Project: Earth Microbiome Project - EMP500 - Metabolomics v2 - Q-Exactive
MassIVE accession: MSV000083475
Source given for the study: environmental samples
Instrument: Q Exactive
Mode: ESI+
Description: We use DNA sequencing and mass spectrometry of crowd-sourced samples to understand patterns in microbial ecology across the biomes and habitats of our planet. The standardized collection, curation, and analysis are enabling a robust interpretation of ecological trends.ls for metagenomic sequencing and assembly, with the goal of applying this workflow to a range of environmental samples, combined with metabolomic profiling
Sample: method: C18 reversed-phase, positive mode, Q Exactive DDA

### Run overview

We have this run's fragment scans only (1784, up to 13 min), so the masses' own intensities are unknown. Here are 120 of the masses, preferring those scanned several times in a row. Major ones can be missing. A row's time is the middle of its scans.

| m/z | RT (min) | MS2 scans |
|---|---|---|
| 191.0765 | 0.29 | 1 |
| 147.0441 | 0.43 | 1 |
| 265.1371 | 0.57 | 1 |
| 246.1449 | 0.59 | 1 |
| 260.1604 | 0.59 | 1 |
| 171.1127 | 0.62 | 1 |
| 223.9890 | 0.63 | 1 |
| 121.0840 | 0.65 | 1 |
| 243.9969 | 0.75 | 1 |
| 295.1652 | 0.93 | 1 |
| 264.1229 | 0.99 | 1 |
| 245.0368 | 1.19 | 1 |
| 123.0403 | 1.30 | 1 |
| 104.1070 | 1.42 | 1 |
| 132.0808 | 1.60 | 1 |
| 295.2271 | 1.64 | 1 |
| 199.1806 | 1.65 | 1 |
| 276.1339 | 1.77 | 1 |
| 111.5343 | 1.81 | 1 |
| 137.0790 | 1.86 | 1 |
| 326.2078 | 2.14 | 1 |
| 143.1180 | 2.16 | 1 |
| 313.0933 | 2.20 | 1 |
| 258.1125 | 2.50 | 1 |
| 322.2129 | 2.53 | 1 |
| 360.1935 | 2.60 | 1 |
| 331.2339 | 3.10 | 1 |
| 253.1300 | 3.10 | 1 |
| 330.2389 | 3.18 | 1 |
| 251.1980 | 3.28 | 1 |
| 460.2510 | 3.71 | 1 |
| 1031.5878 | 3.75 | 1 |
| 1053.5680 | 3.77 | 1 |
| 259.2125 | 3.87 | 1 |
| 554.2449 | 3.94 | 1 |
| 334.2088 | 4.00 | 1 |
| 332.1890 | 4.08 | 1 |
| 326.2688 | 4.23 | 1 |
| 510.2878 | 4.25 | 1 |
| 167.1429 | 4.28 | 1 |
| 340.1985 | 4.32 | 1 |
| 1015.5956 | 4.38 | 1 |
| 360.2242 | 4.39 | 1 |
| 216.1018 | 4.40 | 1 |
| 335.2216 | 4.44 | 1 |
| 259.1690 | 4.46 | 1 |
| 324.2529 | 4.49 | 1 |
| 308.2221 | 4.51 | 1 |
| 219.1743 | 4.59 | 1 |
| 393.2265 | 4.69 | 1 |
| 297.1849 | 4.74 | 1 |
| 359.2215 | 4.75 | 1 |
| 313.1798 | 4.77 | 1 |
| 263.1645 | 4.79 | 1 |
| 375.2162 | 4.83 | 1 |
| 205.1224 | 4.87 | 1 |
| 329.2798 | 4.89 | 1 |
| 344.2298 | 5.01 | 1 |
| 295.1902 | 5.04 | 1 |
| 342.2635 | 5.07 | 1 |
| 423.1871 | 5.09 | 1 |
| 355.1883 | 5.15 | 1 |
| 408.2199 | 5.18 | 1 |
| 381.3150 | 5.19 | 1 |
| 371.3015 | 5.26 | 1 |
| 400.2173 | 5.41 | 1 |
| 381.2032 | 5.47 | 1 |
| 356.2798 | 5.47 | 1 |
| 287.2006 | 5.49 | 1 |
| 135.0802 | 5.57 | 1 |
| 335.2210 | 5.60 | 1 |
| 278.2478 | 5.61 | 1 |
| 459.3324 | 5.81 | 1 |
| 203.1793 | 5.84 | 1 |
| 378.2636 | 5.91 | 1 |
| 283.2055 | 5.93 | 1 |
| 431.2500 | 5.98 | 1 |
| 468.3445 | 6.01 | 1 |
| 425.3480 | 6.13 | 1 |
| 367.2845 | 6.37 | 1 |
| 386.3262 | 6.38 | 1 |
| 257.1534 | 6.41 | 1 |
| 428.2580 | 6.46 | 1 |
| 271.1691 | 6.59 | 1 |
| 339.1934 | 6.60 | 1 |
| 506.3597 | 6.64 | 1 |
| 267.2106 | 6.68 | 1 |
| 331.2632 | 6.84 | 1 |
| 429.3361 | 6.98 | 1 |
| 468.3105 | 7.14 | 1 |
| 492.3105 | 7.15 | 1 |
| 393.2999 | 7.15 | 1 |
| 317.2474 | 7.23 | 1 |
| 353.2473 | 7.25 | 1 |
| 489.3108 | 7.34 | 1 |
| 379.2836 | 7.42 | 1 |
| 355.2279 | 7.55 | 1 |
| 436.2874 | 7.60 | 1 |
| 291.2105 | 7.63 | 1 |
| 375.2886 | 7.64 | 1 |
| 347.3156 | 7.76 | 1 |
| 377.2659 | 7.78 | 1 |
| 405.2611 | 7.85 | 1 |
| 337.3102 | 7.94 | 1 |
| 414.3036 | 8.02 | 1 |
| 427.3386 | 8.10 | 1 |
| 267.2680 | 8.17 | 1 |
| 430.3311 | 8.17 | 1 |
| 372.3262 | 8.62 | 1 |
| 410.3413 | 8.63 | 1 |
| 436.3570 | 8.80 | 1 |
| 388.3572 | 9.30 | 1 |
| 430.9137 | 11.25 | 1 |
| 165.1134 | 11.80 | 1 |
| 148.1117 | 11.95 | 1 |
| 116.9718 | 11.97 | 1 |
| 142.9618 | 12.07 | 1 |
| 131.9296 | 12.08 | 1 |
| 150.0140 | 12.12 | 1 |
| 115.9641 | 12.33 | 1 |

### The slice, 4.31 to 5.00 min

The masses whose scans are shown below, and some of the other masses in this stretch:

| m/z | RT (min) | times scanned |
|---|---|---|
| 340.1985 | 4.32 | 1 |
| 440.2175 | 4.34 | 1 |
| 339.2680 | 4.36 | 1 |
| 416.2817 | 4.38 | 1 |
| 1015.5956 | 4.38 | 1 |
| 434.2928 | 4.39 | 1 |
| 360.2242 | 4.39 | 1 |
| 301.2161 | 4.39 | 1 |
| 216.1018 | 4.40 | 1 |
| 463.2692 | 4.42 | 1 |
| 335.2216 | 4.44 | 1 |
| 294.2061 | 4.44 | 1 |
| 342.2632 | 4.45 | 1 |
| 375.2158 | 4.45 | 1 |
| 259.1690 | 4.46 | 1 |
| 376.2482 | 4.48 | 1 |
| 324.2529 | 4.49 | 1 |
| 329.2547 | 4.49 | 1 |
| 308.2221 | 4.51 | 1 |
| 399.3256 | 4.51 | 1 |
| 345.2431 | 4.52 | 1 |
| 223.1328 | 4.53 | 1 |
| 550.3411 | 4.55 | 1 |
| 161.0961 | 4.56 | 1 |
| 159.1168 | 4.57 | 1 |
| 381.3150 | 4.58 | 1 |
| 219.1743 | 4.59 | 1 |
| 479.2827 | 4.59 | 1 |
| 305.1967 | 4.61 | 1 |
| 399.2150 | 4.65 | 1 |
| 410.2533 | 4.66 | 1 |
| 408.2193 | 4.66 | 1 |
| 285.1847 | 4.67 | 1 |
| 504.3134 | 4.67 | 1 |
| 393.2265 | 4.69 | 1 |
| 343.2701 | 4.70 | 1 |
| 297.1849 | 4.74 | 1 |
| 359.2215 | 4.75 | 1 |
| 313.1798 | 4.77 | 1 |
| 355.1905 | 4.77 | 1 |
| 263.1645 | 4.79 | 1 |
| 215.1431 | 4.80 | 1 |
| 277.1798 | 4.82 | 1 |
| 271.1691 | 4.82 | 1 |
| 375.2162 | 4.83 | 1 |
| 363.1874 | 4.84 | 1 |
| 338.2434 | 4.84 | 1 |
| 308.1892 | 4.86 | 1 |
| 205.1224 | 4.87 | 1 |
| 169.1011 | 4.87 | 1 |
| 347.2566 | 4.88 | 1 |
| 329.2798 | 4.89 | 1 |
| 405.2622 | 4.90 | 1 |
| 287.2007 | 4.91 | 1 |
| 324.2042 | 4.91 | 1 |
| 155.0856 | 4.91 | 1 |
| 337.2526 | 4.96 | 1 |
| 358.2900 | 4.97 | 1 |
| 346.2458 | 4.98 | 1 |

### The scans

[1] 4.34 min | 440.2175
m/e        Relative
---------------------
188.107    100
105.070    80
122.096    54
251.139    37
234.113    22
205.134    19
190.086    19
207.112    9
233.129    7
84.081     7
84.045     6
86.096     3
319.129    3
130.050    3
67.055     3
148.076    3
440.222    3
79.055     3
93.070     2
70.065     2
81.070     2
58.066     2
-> Tentative composition C24H30N3O5+. This ion alone may not settle the call. Estimated probability 0.66.
Assigned peaks: 84.045 C4H6NO+; 84.081 C5H10N+; 105.070 C8H9+; 122.096 C8H12N+; 188.107 C12H14NO+; 190.086 C11H12NO2+; 205.134 C12H17N2O+; 207.112 C11H15N2O2+; 233.129 C13H17N2O2+; 234.113 C13H16NO3+; 251.139 C13H19N2O3+ (loss of C11H11NO2); 440.222 precursor

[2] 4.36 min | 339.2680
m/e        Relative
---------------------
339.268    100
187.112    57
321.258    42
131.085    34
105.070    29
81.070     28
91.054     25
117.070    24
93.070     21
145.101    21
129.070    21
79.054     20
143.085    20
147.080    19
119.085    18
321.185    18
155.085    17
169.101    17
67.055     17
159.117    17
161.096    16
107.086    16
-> Tentative composition C24H35O+. Estimated probability 0.79.
Assigned peaks: 67.055 C5H7+; 79.054 C6H7+; 81.070 C6H9+; 91.054 C7H7+; 93.070 C7H9+; 105.070 C8H9+; 107.086 C8H11+; 117.070 C9H9+; 119.085 C9H11+; 129.070 C10H9+; 131.085 C10H11+; 143.085 C11H11+ (loss of C13H24O); 145.101 C11H13+ (loss of C13H22O); 147.080 C10H11O+ (loss of C14H24); 155.085 C12H11+ (loss of C12H24O); 159.117 C12H15+ (loss of C12H20O); 161.096 C11H13O+ (loss of C13H22); 169.101 C13H13+ (loss of C11H22O); 187.112 C13H15O+ (loss of C11H20); 321.258 C24H33+ (loss of H2O); 339.268 precursor

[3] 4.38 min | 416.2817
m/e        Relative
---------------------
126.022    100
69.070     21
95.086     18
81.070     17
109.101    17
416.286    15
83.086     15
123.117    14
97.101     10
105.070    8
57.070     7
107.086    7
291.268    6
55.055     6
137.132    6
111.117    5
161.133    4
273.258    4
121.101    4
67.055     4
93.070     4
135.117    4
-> Ion formula C22H42NO4S+; adduct and structure open. Estimated probability 0.99. Likely class: Fatty Acyls.
Assigned peaks: 55.055 C4H7+; 57.070 C4H9+; 67.055 C5H7+; 69.070 C5H9+; 81.070 C6H9+; 83.086 C6H11+; 93.070 C7H9+; 95.086 C7H11+; 97.101 C7H13+; 105.070 C8H9+; 107.086 C8H11+; 109.101 C8H13+; 111.117 C8H15+; 121.101 C9H13+; 123.117 C9H15+; 126.022 C2H8NO3S+; 137.132 C10H17+; 161.133 C12H17+; 273.258 C20H33+; 291.268 C20H35O+ (loss of C2H7NO3S); 416.286 precursor

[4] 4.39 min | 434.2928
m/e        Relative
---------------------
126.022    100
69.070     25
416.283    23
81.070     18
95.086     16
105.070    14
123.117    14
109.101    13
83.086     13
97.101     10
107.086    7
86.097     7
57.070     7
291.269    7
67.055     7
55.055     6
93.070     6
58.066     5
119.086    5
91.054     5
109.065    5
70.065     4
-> A weak lead: FA 20:1;O amide of taurine, C22H43NO5S, [M+H]+. Estimated probability 0.75.
Assigned peaks: 55.055 C4H7+; 57.070 C4H9+; 58.066 C3H8N+; 67.055 C5H7+; 69.070 C5H9+; 70.065 C4H8N+; 81.070 C6H9+; 83.086 C6H11+; 86.097 C5H12N+; 91.054 C7H7+; 93.070 C7H9+; 95.086 C7H11+; 97.101 C7H13+; 105.070 C8H9+; 107.086 C8H11+; 109.065 C7H9O+; 109.101 C8H13+; 119.086 C9H11+; 123.117 C9H15+; 126.022 C2H8NO3S+; 291.269 C20H35O+; 416.283 C22H42NO4S+ (loss of H2O)

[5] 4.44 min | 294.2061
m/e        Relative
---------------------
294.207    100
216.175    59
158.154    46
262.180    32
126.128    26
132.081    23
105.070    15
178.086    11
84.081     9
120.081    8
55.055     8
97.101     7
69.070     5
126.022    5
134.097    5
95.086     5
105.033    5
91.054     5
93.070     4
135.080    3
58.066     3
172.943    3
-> Ion formula C17H28NO3+; adduct and structure open. Estimated probability 0.99.
Assigned peaks: 55.055 C4H7+; 58.066 C3H8N+; 69.070 C5H9+; 84.081 C5H10N+; 91.054 C7H7+; 93.070 C7H9+; 95.086 C7H11+ (loss of C10H17NO3); 97.101 C7H13+ (loss of C10H15NO3); 105.033 C7H5O+ (loss of C10H23NO2); 105.070 C8H9+ (loss of C9H19NO3); 120.081 C8H10N+ (loss of C9H18O3); 126.128 C8H16N+ (loss of C9H12O3); 132.081 C9H10N+ (loss of C8H18O3); 134.097 C9H12N+ (loss of C8H16O3); 135.080 C9H11O+ (loss of C8H17NO2); 158.154 C9H20NO+ (loss of C8H8O2); 178.086 C10H12NO2+ (loss of C7H16O); 216.175 C15H22N+ (loss of C2H6O3); 262.180 C16H24NO2+ (loss of CH4O); 294.207 precursor

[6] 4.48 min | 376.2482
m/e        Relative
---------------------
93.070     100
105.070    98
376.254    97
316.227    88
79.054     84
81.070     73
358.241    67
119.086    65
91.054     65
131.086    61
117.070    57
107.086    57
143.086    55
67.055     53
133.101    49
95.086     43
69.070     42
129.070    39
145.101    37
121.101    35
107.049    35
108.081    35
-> Ion formula C22H34NO4+; adduct and structure open. Estimated probability 0.99.
Assigned peaks: 67.055 C5H7+; 69.070 C5H9+; 79.054 C6H7+; 81.070 C6H9+; 91.054 C7H7+; 93.070 C7H9+; 95.086 C7H11+; 105.070 C8H9+; 107.049 C7H7O+; 107.086 C8H11+; 108.081 C7H10N+; 117.070 C9H9+; 119.086 C9H11+; 121.101 C9H13+; 129.070 C10H9+; 131.086 C10H11+; 133.101 C10H13+; 143.086 C11H11+; 145.101 C11H13+; 316.227 C20H30NO2+ (loss of C2H4O2)

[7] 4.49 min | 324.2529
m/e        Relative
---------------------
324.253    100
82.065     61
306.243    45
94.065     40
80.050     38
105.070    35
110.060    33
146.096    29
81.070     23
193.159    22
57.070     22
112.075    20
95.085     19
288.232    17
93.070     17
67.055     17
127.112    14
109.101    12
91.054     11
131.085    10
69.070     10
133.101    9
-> Ion formula C19H34NO3+; adduct and structure open. Estimated probability 0.99.
Assigned peaks: 57.070 C4H9+; 67.055 C5H7+; 69.070 C5H9+; 80.050 C5H6N+; 81.070 C6H9+; 82.065 C5H8N+; 91.054 C7H7+; 93.070 C7H9+; 94.065 C6H8N+; 95.085 C7H11+; 105.070 C8H9+; 109.101 C8H13+; 110.060 C6H8NO+; 112.075 C6H10NO+; 127.112 C8H15O+ (loss of C11H19NO2); 131.085 C10H11+; 133.101 C10H13+ (loss of C9H21NO3); 146.096 C10H12N+; 193.159 C13H21O+ (loss of C6H13NO2); 288.232 C19H30NO+ (loss of 2 H2O); 306.243 C19H32NO2+ (loss of H2O); 324.253 precursor

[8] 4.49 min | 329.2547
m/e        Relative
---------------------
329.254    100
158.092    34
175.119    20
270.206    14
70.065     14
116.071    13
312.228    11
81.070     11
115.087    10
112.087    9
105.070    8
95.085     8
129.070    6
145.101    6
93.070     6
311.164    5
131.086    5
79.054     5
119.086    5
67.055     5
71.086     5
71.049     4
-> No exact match. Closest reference: Arg-C11:0, CCCCCCCCCCC(=O)NC(CCCNC(=N)N)C(=O)O ([M+H]+ 343.2704), shifted by -14.0157 (-CH2). Ion C16H33N4O3+, neutral C16H32N4O3. Suggests one CH2 fewer (demethylated form or lower homolog). The link is tentative.
Assigned peaks: 67.055 C5H7+; 70.065 C4H8N+; 71.049 C4H7O+; 79.054 C6H7+; 81.070 C6H9+; 93.070 C7H9+; 95.085 C7H11+; 105.070 C8H9+; 112.087 C5H10N3+; 115.087 C5H11N2O+; 116.071 C5H10NO2+; 119.086 C9H11+; 129.070 C10H9+; 131.086 C10H11+; 145.101 C11H13+; 158.092 C6H12N3O2+ (loss of C10H21NO); 175.119 C6H15N4O2+ (loss of C10H18O); 270.206 C15H28NO3+ (loss of CH5N3); 312.228 C16H30N3O3+ (loss of NH3); 329.254 precursor

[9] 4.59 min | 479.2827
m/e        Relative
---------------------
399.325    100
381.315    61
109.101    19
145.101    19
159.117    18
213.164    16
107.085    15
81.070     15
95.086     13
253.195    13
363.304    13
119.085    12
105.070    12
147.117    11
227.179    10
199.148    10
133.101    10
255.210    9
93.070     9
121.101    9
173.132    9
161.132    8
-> Ion formula C27H43O5S+; adduct and structure open. Estimated probability 0.97. Likely class: Steroids and steroid derivatives.
Assigned peaks: 81.070 C6H9+; 93.070 C7H9+; 95.086 C7H11+; 105.070 C8H9+; 107.085 C8H11+; 109.101 C8H13+; 119.085 C9H11+; 121.101 C9H13+; 133.101 C10H13+; 145.101 C11H13+; 147.117 C11H15+; 159.117 C12H15+; 161.132 C12H17+; 173.132 C13H17+; 199.148 C15H19+; 213.164 C16H21+; 227.179 C17H23+; 253.195 C19H25+; 255.210 C19H27+; 381.315 C27H41O+ (loss of H2O4S); 399.325 C27H43O2+ (loss of SO3)

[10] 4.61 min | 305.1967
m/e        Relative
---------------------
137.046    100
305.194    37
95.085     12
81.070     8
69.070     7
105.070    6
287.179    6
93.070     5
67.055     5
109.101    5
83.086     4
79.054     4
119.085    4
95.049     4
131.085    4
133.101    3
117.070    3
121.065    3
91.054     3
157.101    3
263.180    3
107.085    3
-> Low-mass fragments fit 137.046 C5H5N4O+, 109.101 C8H13+, 105.070 C8H9+, 95.085 C7H11+, 93.070 C7H9+, 81.070 C6H9+, 69.070 C5H9+, 67.055 C5H7+. Formula candidates: C16H25N4O2+ 0.24. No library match.

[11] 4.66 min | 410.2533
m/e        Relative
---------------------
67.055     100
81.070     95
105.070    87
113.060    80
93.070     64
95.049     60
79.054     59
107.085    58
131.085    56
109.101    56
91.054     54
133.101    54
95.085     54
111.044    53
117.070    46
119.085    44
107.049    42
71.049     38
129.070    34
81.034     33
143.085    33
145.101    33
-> Ion formula C22H36NO6+; adduct and structure open. Estimated probability 0.98.
Assigned peaks: 67.055 C5H7+; 71.049 C4H7O+; 79.054 C6H7+; 81.034 C5H5O+; 81.070 C6H9+; 91.054 C7H7+; 93.070 C7H9+; 95.049 C6H7O+; 95.085 C7H11+; 105.070 C8H9+; 107.049 C7H7O+; 107.085 C8H11+; 109.101 C8H13+; 111.044 C6H7O2+; 113.060 C6H9O2+; 117.070 C9H9+; 119.085 C9H11+; 129.070 C10H9+; 131.085 C10H11+; 133.101 C10H13+; 143.085 C11H11+; 145.101 C11H13+

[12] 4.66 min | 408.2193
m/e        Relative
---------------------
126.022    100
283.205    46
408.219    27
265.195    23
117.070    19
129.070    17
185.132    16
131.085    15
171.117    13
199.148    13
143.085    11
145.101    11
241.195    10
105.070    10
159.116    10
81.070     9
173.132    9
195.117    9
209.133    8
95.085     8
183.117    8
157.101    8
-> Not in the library, but it fragments like FA 20:5 amide of taurine offset by -2.0157 = -H2. So [M+H]+ of C22H33NO4S. Most simply two fewer hydrogens (one more ring or double bond), position undetermined. The formula is firmer than the structure.
Assigned peaks: 81.070 C6H9+; 95.085 C7H11+; 105.070 C8H9+; 117.070 C9H9+; 126.022 C2H8NO3S+; 129.070 C10H9+; 131.085 C10H11+; 143.085 C11H11+; 145.101 C11H13+; 157.101 C12H13+; 159.116 C12H15+; 171.117 C13H15+; 173.132 C13H17+; 183.117 C14H15+; 185.132 C14H17+; 195.117 C15H15+; 199.148 C15H19+; 209.133 C16H17+; 241.195 C18H25+ (loss of C4H9NO4S); 265.195 C20H25+; 283.205 C20H27O+ (loss of C2H7NO3S); 408.219 precursor

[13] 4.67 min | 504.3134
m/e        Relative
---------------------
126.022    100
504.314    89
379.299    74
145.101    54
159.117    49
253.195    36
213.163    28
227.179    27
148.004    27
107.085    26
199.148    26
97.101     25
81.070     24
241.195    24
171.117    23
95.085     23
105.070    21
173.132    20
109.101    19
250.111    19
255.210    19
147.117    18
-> Formula only (level 4): ion C29H46NO4S+; adduct uncertain.
Assigned peaks: 81.070 C6H9+; 95.085 C7H11+; 97.101 C7H13+; 105.070 C8H9+; 107.085 C8H11+; 109.101 C8H13+; 126.022 C2H8NO3S+; 145.101 C11H13+; 147.117 C11H15+; 159.117 C12H15+; 171.117 C13H15+; 173.132 C13H17+; 199.148 C15H19+; 213.163 C16H21+; 227.179 C17H23+; 241.195 C18H25+; 250.111 C10H20NO4S+; 253.195 C19H25+; 255.210 C19H27+; 379.299 C27H39O+ (loss of C2H7NO3S); 504.314 precursor

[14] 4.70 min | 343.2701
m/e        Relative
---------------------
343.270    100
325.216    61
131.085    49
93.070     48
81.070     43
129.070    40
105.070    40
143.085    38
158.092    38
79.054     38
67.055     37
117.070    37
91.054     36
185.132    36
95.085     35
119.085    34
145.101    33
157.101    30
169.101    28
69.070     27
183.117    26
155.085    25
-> Ion C17H35N4O3+, likely [M+H]+ of C17H34N4O3; structure open. Estimated probability 0.89. Likely class: Carboxylic acids and derivatives. A better scan would help confirm this.
Ranked candidates for C17H34N4O3 [M+H]+: Arg-C11:0, CCCCCCCCCCC(=O)NC(CCCNC(=N)N)C(=O)O (in silico), p=0.22; something else, p=0.78
Assigned peaks: 67.055 C5H7+; 69.070 C5H9+; 79.054 C6H7+; 81.070 C6H9+; 91.054 C7H7+; 93.070 C7H9+; 95.085 C7H11+; 105.070 C8H9+; 117.070 C9H9+; 119.085 C9H11+; 129.070 C10H9+; 131.085 C10H11+; 143.085 C11H11+; 145.101 C11H13+; 155.085 C12H11+; 157.101 C12H13+; 158.092 C6H12N3O2+ (loss of C11H23NO); 169.101 C13H13+; 183.117 C14H15+; 185.132 C14H17+; 343.270 precursor

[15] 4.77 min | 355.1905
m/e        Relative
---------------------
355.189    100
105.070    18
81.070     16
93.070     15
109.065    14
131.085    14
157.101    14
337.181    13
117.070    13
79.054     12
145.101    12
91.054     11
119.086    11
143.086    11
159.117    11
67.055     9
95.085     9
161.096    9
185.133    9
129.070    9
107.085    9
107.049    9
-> Ion formula C22H27O4+; adduct and structure open. Estimated probability 0.97.
Assigned peaks: 67.055 C5H7+; 79.054 C6H7+; 81.070 C6H9+; 91.054 C7H7+; 93.070 C7H9+; 95.085 C7H11+; 105.070 C8H9+; 107.049 C7H7O+; 107.085 C8H11+; 109.065 C7H9O+; 117.070 C9H9+; 119.086 C9H11+; 129.070 C10H9+; 131.085 C10H11+; 143.086 C11H11+; 145.101 C11H13+; 157.101 C12H13+ (loss of C10H14O4); 159.117 C12H15+ (loss of C10H12O4); 161.096 C11H13O+ (loss of C11H14O3); 185.133 C14H17+ (loss of C8H10O4); 337.181 C22H25O3+ (loss of H2O); 355.189 precursor

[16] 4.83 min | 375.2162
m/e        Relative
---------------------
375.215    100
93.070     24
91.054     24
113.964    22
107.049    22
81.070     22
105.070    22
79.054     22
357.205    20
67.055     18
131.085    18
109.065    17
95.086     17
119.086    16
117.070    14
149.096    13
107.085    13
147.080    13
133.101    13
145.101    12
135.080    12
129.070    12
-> Ion formula C22H31O5+; adduct and structure open. Estimated probability 1.00.
Assigned peaks: 67.055 C5H7+; 79.054 C6H7+; 81.070 C6H9+; 91.054 C7H7+; 93.070 C7H9+; 95.086 C7H11+; 105.070 C8H9+; 107.049 C7H7O+; 107.085 C8H11+; 109.065 C7H9O+; 117.070 C9H9+; 119.086 C9H11+; 129.070 C10H9+; 131.085 C10H11+; 133.101 C10H13+; 135.080 C9H11O+; 145.101 C11H13+; 147.080 C10H11O+; 149.096 C10H13O+; 357.205 C22H29O4+ (loss of H2O); 375.215 precursor

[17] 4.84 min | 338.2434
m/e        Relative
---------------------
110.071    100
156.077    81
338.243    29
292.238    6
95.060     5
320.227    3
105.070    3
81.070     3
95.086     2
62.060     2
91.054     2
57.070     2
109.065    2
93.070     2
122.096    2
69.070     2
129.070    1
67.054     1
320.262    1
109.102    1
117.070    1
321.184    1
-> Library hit: CCCCCCCCCCCC(=O)NC(Cc1c[nH]cn1)C(=O)O; C18H31N3O3; [M+H]+. Ambiguous: His-C12:0 fits too.
Assigned peaks: 57.070 C4H9+; 67.054 C5H7+; 81.070 C6H9+; 95.060 C5H7N2+; 95.086 C7H11+; 109.102 C8H13+; 110.071 C5H8N3+; 156.077 C6H10N3O2+ (loss of C12H22O); 292.238 C17H30N3O+ (loss of CH2O2); 338.243 precursor

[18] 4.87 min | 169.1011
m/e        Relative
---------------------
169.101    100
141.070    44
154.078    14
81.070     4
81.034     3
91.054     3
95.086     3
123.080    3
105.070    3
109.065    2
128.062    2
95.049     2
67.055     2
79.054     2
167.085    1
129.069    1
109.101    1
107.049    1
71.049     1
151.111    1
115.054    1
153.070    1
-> Ion formula C13H13+; adduct and structure open. Estimated probability 0.99.
Assigned peaks: 67.055 C5H7+ (loss of C8H6); 79.054 C6H7+ (loss of C7H6); 81.070 C6H9+ (loss of C7H4); 91.054 C7H7+ (loss of C6H6); 105.070 C8H9+ (loss of C5H4); 141.070 C11H9+ (loss of C2H4); 154.078 C12H10+•; 169.101 precursor

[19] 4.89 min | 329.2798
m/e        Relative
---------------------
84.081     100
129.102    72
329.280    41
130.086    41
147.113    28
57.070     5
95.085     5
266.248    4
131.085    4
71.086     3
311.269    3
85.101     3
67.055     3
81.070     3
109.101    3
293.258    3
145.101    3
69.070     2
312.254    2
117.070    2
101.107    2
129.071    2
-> [M+H]+, C18H36N2O3, CCCCCCCCCCCC(=O)NC(CCCCN)C(=O)O, Lys-C12:0 [level 2] Branching and double-bond position are not determined by this spectrum.
Assigned peaks: 57.070 C4H9+; 67.055 C5H7+; 69.070 C5H9+; 71.086 C5H11+; 81.070 C6H9+; 84.081 C5H10N+; 85.101 C6H13+; 95.085 C7H11+; 101.107 C5H13N2+; 109.101 C8H13+; 129.102 C6H13N2O+; 130.086 C6H12NO2+ (loss of C12H25NO); 131.085 C10H11+; 147.113 C6H15N2O2+ (loss of C12H22O); 266.248 C17H32NO+ (loss of CH5NO2); 293.258 C18H33N2O+ (loss of 2 H2O); 311.269 C18H35N2O2+ (loss of H2O); 312.254 C18H34NO3+ (loss of NH3); 329.280 precursor

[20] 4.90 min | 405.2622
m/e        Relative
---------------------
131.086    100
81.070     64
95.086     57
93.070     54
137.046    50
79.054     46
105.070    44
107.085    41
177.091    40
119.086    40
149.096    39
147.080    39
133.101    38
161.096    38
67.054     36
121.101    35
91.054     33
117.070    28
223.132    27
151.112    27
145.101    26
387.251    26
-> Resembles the [M+H]+ spectrum of 7-hydroxy-1,4a-dimethyl-9-oxo-7-propan-2-yl-2,3,4,4b,5,6,10,10a-octahydrophenanthrene-1-carboxylic acid (CC(C)C1(O)C=C2C(=O)CC3C(C)(C(=O)O)CCCC3(C)C2CC1, m/z 335.2217); the precursor differs by +C4H6O. Formula C24H36O5, [M+H]+. The formula is firmer than the structure.
Assigned peaks: 67.054 C5H7+; 79.054 C6H7+; 81.070 C6H9+; 91.054 C7H7+; 93.070 C7H9+; 95.086 C7H11+; 105.070 C8H9+; 107.085 C8H11+; 117.070 C9H9+; 119.086 C9H11+; 121.101 C9H13+; 131.086 C10H11+; 133.101 C10H13+; 145.101 C11H13+; 147.080 C10H11O+; 149.096 C10H13O+; 151.112 C10H15O+; 161.096 C11H13O+; 177.091 C11H13O2+

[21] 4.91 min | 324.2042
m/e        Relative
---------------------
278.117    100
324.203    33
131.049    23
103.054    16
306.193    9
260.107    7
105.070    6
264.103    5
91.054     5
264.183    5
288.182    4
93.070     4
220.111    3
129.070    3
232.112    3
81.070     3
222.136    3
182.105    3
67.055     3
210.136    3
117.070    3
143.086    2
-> Low-mass fragments fit 105.070 C8H9+, 103.054 C8H7+. Formula: undetermined. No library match.

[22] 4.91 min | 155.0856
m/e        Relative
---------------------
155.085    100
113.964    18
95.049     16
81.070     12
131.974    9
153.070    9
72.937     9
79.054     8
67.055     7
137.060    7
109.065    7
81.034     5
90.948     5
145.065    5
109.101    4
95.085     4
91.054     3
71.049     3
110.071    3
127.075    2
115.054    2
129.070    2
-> Ion formula C12H11+; adduct and structure open. Possibly formed in the source.

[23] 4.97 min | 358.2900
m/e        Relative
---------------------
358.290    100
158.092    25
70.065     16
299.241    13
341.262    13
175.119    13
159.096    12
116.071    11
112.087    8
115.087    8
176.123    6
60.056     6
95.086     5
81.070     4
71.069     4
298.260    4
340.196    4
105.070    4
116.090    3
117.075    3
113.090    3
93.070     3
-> Neutral losses: NH3 to 341.262. Low-mass fragments fit 158.092 C6H12N3O2+, 116.071 C5H10NO2+, 115.087 C5H11N2O+, 112.087 C5H10N3+, 105.070 C8H9+, 95.086 C7H11+, 93.070 C7H9+, 81.070 C6H9+, 70.065 C4H8N+. Formula: undetermined. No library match.

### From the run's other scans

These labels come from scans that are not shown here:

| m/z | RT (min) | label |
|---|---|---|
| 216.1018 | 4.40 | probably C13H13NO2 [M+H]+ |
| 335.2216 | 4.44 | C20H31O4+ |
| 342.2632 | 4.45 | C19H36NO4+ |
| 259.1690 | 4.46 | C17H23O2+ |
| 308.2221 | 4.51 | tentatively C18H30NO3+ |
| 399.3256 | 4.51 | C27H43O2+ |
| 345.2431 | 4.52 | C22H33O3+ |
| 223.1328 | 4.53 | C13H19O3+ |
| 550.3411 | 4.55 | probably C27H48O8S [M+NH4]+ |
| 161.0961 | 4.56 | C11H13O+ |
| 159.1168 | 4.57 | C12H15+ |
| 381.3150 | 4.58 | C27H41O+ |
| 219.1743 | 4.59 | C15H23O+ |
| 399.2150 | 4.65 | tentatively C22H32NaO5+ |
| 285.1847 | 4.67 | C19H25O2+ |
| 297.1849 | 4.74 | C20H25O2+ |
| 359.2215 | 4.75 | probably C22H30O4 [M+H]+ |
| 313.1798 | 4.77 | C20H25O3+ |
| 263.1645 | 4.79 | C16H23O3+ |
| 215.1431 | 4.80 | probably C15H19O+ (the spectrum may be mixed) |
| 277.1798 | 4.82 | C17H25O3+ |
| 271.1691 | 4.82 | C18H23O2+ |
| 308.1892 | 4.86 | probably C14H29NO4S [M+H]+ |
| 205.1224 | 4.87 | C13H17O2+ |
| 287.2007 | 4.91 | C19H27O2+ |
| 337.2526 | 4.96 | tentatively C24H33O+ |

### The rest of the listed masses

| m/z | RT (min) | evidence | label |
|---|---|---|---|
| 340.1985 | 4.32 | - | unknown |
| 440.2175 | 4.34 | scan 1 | tentatively C24H30N3O5+ |
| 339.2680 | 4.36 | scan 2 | tentatively C24H35O+ |
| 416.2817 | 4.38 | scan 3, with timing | probably [M+H-H2O]+ of the molecule that gives 434.2928 (tentatively FA 20:1;O amide of taurine) |
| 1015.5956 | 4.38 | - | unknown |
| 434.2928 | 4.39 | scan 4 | tentatively FA 20:1;O amide of taurine, C22H43NO5S [M+H]+ |
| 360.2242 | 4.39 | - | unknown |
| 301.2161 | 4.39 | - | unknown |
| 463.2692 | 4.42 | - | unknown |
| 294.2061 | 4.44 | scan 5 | C17H28NO3+ |
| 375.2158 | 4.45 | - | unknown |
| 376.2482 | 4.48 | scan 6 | C22H34NO4+ |
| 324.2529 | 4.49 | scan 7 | C19H34NO3+ |
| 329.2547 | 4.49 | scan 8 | probably C16H32N4O3 [M+H]+ |
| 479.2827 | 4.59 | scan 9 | C27H43O5S+ |
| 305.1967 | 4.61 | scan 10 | unknown |
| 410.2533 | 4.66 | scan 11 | C22H36NO6+ |
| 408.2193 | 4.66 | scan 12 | probably C22H33NO4S [M+H]+ |
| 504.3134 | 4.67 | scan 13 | C29H46NO4S+ |
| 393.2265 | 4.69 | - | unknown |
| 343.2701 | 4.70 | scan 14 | probably C17H34N4O3 [M+H]+ |
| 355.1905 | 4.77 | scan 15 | C22H27O4+ |
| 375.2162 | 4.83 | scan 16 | C22H31O5+ |
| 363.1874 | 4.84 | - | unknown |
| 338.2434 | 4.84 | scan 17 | putatively CCCCCCCCCCCC(=O)NC(Cc1c[nH]cn1)C(=O)O or an isomer, C18H31N3O3 [M+H]+ |
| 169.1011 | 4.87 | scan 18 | C13H13+ |
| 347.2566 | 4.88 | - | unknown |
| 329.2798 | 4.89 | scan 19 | putatively Lys-C12:0 or an isomer, C18H36N2O3 [M+H]+ |
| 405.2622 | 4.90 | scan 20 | probably C24H36O5 [M+H]+ |
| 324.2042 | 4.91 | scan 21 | unknown |
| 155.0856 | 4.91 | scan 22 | probably C12H11+ |
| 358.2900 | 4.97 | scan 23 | unknown |
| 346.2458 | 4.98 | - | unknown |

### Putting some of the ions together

- At 4.39 min, 2 masses probably come from one molecule, tentatively FA 20:1;O amide of taurine (C22H43NO5S): 434.2928 [M+H]+ and 416.2817 [M+H-H2O]+.